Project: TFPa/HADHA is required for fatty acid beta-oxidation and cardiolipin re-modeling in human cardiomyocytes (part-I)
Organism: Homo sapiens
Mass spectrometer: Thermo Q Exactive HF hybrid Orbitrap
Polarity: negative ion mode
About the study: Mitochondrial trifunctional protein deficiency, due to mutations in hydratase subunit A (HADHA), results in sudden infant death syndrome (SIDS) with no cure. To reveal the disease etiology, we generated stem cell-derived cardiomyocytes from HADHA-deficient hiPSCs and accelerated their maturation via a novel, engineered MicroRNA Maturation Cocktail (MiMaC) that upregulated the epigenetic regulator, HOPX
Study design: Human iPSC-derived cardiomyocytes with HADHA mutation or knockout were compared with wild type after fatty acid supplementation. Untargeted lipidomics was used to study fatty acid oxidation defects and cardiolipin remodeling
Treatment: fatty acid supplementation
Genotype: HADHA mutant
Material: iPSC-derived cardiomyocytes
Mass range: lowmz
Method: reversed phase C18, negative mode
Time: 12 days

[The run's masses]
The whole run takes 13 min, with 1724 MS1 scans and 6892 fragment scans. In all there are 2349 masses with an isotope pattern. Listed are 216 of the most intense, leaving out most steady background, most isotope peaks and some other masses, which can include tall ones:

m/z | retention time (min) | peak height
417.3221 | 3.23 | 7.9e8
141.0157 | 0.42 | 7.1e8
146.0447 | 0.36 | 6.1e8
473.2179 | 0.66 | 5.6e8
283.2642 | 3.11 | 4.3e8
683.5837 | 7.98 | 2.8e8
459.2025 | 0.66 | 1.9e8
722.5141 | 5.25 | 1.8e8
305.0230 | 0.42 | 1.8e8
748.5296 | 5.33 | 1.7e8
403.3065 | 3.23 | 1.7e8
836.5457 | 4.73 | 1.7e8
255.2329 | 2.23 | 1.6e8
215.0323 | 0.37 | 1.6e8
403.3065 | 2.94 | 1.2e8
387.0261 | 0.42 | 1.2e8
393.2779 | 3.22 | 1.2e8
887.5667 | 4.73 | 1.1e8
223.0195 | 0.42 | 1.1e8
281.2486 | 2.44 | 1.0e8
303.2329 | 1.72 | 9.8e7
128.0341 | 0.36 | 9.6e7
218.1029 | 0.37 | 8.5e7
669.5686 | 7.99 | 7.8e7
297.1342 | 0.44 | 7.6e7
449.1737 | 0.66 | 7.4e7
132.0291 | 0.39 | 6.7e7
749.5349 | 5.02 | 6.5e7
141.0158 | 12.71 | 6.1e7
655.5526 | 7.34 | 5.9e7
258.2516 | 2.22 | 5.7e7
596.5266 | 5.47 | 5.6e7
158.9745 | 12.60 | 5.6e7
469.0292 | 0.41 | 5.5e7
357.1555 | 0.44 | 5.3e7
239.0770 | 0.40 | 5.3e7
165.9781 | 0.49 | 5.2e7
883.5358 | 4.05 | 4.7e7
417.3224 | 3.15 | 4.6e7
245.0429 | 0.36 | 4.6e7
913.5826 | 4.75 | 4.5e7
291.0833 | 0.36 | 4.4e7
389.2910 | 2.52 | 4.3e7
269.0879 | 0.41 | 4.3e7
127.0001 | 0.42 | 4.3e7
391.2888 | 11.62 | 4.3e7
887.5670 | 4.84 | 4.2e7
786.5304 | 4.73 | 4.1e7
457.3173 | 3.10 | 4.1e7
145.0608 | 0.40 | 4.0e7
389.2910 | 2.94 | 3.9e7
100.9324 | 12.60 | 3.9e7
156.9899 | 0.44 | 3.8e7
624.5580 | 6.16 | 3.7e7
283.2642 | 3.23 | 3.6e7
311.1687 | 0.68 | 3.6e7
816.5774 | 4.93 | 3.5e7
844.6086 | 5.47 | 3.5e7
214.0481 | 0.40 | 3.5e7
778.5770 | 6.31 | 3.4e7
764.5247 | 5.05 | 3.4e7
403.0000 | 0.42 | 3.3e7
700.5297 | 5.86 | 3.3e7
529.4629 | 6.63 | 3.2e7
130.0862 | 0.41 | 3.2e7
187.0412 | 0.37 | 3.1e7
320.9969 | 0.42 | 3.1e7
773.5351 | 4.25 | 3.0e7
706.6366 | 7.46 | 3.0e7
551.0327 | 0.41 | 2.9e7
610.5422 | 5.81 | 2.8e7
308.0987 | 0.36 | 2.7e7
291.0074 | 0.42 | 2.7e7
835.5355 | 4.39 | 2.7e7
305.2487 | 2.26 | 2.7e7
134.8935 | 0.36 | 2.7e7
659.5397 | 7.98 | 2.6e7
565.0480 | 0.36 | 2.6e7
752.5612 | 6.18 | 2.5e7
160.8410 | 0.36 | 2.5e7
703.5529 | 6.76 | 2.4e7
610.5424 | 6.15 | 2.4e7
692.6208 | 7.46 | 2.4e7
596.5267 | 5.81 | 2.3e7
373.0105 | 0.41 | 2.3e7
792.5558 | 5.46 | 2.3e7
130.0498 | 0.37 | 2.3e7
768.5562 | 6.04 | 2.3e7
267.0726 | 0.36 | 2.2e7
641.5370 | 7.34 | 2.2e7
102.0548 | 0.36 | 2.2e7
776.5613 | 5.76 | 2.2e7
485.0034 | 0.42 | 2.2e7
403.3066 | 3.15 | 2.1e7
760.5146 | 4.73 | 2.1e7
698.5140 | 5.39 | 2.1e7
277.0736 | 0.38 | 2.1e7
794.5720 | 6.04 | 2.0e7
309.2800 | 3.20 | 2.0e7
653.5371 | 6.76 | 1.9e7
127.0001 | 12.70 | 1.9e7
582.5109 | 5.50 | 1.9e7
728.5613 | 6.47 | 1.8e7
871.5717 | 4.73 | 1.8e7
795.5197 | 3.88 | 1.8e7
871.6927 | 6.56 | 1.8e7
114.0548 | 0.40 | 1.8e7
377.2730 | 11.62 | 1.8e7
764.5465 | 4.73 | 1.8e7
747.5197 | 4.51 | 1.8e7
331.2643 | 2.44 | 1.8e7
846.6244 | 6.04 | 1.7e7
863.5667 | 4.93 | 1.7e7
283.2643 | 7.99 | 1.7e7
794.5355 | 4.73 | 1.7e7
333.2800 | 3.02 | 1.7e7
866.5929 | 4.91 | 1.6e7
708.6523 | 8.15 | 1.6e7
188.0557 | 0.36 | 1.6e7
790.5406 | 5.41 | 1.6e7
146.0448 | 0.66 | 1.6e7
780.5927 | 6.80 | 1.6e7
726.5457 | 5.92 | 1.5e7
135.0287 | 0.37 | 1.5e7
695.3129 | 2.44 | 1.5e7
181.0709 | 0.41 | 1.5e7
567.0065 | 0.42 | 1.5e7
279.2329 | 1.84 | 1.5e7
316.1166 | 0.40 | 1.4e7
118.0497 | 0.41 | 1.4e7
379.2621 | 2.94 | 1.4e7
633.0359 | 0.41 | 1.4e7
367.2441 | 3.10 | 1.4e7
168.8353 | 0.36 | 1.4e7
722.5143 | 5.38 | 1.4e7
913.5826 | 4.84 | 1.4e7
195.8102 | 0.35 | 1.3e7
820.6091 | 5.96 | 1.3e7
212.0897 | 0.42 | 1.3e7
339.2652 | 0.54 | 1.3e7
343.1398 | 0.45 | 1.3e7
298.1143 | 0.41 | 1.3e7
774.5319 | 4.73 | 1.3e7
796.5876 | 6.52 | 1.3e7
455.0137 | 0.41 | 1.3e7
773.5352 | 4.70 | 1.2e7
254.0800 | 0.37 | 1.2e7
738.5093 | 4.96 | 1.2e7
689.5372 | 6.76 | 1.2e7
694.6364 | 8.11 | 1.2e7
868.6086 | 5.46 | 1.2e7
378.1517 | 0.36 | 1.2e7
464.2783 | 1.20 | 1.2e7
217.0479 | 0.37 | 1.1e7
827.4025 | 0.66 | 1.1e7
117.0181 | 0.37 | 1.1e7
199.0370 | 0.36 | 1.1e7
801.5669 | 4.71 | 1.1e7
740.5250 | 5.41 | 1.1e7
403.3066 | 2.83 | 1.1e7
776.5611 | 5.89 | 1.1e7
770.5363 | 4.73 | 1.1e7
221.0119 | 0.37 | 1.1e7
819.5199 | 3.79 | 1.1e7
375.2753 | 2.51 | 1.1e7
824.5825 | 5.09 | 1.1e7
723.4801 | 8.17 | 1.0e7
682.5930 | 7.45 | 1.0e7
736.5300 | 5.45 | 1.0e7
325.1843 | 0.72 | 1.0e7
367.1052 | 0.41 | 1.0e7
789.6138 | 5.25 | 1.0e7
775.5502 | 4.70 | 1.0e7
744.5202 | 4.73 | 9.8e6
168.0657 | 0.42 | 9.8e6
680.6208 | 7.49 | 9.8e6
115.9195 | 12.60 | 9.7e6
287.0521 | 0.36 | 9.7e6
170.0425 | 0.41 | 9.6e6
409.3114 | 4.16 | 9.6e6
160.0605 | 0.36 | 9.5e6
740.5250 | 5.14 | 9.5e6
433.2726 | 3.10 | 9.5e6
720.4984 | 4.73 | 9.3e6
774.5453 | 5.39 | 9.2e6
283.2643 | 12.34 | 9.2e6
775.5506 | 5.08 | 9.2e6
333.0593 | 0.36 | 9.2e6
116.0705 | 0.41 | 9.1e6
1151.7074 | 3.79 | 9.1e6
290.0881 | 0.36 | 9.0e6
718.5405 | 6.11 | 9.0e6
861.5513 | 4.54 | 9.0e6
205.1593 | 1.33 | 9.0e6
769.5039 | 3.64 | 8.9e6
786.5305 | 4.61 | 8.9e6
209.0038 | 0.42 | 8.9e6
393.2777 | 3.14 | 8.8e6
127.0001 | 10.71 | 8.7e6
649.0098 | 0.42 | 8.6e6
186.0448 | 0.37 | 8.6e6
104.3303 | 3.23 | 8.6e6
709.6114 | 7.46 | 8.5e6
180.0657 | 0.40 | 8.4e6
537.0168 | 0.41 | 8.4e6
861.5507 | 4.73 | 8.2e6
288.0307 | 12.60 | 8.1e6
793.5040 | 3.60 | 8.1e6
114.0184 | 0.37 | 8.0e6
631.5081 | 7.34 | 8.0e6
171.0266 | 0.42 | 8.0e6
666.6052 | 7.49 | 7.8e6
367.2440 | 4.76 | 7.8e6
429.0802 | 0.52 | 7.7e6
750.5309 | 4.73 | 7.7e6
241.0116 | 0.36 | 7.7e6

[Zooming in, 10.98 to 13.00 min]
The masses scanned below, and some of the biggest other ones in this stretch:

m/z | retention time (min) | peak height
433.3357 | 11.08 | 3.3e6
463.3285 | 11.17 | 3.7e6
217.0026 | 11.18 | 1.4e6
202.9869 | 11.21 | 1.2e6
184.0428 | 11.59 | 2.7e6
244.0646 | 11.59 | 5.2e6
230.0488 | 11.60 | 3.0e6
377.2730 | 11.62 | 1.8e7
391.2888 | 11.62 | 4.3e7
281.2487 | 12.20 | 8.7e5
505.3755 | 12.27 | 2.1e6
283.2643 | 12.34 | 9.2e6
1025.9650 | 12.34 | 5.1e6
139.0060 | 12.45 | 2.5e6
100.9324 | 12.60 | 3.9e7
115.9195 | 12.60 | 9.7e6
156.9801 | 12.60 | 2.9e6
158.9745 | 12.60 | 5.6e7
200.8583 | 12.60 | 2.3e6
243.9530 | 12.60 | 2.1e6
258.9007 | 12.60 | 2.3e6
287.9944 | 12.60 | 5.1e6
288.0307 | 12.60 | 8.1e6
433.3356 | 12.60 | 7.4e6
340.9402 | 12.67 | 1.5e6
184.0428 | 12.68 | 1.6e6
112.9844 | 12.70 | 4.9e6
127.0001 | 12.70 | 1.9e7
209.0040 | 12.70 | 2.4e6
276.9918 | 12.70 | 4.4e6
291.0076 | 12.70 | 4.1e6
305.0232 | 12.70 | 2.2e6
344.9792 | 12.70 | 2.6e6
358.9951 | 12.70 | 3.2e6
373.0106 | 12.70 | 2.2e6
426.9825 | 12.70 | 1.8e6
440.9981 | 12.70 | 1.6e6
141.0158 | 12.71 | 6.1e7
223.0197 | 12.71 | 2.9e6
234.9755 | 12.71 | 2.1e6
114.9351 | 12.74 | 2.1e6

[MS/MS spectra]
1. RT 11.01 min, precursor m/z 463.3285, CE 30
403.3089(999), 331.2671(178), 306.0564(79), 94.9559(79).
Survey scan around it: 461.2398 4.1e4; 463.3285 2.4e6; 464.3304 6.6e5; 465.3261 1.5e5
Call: Ion formula probably C24H47O8-. This scan alone may not settle the call.

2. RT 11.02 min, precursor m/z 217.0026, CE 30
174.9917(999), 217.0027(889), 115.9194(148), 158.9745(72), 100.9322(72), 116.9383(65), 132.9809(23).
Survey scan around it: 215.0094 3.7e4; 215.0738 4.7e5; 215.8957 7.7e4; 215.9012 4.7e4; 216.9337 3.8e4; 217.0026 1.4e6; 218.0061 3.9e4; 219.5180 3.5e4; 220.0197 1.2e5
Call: Reads as inorganic or metal-containing ion. Estimated probability 0.80.

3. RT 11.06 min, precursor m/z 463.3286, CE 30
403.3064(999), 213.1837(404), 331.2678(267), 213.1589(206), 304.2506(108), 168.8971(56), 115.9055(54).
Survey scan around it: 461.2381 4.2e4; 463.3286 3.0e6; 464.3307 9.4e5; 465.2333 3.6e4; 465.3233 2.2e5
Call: Composition C24H47O8-; not identified further. This scan alone may not settle the call. Estimated probability 0.93.
Ranked candidates for C22H44O6 [M+CH3COO]-: 2-hexadecoxy-6-(hydroxymethyl)oxane-3,4,5-triol, CCCCCCCCCCCCCCCCOC1OC(CO)C(O)C(O)C1O 0.18 | something else 0.82
Peak formulas, by exact mass: m/z 403.3064 C22H43O6- loss of C2H4O2

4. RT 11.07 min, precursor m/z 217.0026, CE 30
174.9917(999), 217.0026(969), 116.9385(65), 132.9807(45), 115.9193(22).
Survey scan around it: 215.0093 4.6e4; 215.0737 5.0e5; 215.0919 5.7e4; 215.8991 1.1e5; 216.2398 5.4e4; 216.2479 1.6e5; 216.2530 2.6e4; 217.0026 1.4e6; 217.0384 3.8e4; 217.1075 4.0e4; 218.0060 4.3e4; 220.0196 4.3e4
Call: Reads as inorganic or metal-containing ion. This scan alone may not settle the call. Estimated probability 0.78.

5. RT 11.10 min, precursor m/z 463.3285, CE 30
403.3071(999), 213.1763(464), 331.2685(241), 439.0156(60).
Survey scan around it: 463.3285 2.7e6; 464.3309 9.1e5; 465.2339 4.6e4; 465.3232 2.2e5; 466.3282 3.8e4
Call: Composition C24H47O8-; not identified further. This scan alone may not settle the call. Estimated probability 0.91.
Ranked candidates for C22H44O6 [M+CH3COO]-: 2-hexadecoxy-6-(hydroxymethyl)oxane-3,4,5-triol, CCCCCCCCCCCCCCCCOC1OC(CO)C(O)C(O)C1O 0.18 | something else 0.82
Peak formulas, by exact mass: m/z 403.3071 C22H43O6- loss of C2H4O2

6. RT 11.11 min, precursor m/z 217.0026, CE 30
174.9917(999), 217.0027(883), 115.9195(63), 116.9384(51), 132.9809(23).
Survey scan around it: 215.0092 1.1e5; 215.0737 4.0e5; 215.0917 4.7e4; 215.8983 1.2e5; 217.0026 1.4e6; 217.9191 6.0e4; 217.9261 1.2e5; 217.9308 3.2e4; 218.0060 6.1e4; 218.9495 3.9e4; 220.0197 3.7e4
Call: Reads as inorganic or metal-containing ion. This scan alone may not settle the call. Estimated probability 0.78.

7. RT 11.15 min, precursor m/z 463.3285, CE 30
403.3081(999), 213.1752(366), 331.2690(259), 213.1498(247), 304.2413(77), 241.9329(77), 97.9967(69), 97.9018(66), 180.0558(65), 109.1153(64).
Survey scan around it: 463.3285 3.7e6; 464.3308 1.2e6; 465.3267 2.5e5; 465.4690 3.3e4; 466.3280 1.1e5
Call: Ion formula probably C24H47O8-. This scan alone may not settle the call.

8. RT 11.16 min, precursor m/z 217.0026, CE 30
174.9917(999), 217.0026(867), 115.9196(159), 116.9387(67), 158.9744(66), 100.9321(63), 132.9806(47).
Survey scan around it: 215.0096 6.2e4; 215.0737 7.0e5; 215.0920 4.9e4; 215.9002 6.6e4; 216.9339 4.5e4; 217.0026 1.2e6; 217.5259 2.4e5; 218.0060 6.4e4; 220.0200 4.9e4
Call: Reads as inorganic or metal-containing ion. Estimated probability 0.80.

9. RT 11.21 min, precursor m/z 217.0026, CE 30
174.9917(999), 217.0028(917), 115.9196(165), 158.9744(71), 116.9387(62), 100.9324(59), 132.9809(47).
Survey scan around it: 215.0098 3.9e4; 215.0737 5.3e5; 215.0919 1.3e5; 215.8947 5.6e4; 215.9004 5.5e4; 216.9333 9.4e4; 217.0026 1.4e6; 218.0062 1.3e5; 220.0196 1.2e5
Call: Reads as inorganic or metal-containing ion. Estimated probability 0.80.

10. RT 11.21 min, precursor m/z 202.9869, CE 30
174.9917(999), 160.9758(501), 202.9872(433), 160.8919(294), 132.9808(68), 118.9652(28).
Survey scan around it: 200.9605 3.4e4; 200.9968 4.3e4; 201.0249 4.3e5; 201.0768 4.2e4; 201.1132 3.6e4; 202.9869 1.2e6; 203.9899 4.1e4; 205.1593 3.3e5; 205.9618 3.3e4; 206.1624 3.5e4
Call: Losses from the precursor: CO to 174.9917, C2H2O to 160.9758. Tentative formulas, best first: C5H4N2O5P- 0.38.

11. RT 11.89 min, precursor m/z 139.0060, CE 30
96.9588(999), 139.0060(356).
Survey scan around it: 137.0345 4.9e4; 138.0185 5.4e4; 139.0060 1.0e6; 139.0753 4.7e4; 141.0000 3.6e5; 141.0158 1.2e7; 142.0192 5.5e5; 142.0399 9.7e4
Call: Reads as inorganic or metal-containing ion. Estimated probability 0.65.

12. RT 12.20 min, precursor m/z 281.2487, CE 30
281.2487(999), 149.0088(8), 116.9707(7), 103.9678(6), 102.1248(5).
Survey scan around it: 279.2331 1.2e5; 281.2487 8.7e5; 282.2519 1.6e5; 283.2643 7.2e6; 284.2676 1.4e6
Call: Ion formula probably C18H33O2-.

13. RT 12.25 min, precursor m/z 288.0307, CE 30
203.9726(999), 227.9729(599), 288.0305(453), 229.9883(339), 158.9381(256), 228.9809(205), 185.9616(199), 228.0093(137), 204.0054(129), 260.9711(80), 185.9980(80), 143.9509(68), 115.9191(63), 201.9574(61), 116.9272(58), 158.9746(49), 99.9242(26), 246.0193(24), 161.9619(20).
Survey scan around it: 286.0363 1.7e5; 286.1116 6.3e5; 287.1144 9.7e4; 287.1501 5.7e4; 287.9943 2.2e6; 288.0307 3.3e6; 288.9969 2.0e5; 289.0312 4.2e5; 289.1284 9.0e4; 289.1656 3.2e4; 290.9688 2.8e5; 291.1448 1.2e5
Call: Reads as inorganic or metal-containing ion. Estimated probability 0.80.

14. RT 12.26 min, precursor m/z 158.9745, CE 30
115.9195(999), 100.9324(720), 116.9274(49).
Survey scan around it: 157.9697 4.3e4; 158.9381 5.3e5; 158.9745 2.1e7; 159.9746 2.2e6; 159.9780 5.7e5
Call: Reads as inorganic or metal-containing ion. Estimated probability 0.80.

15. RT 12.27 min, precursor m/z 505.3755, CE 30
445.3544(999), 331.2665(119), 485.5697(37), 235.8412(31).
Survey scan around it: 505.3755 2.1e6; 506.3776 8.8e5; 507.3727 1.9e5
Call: Ion formula probably C27H53O8-. Estimated probability 0.86.
Peak formulas, by exact mass: m/z 445.3544 C25H49O6- loss of C2H4O2

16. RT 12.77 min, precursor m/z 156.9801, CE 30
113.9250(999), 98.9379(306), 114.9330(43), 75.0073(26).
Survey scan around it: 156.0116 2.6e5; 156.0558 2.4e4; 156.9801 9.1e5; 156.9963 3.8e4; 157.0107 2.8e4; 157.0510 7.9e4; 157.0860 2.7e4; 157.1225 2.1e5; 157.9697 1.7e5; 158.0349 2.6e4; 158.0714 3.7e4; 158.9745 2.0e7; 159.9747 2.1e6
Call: Reads as inorganic or metal-containing ion. Estimated probability 0.80.

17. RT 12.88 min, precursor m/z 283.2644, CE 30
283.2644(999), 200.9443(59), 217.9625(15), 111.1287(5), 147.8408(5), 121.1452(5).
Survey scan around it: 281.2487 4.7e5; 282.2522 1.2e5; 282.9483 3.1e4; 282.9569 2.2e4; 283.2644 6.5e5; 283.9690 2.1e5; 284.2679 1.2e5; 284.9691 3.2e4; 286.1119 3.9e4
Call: Ion formula probably C18H35O2-.

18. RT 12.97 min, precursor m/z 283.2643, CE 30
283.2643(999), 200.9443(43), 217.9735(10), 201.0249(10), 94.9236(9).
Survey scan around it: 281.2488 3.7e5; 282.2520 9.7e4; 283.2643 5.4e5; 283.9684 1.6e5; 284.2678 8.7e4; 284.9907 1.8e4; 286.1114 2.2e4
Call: Ion formula probably C18H35O2-.

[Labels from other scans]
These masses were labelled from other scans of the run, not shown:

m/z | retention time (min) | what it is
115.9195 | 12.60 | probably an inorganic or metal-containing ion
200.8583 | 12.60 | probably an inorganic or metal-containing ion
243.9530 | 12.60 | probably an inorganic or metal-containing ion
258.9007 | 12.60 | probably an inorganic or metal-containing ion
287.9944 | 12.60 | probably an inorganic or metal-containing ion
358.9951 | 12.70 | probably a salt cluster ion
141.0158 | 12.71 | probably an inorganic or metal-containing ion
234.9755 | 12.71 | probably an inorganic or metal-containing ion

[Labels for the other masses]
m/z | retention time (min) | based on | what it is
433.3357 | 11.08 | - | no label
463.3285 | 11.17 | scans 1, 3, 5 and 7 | tentatively C24H47O8-
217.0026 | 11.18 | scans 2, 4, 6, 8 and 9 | probably an inorganic or metal-containing ion
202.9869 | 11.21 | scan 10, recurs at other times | no label (perhaps background, or a peak's tail)
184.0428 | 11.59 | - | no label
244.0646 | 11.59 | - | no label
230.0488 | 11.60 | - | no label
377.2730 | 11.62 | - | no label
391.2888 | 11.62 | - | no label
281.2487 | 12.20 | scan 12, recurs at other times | tentatively C18H33O2- (perhaps background, or a peak's tail)
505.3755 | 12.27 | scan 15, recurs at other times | tentatively C27H53O8- (perhaps background, or a peak's tail)
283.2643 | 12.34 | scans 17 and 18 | tentatively C18H35O2-
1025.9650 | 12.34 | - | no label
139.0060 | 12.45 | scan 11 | probably an inorganic or metal-containing ion
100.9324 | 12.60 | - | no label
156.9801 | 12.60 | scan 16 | probably an inorganic or metal-containing ion
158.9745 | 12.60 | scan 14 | probably an inorganic or metal-containing ion
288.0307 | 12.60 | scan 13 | probably an inorganic or metal-containing ion
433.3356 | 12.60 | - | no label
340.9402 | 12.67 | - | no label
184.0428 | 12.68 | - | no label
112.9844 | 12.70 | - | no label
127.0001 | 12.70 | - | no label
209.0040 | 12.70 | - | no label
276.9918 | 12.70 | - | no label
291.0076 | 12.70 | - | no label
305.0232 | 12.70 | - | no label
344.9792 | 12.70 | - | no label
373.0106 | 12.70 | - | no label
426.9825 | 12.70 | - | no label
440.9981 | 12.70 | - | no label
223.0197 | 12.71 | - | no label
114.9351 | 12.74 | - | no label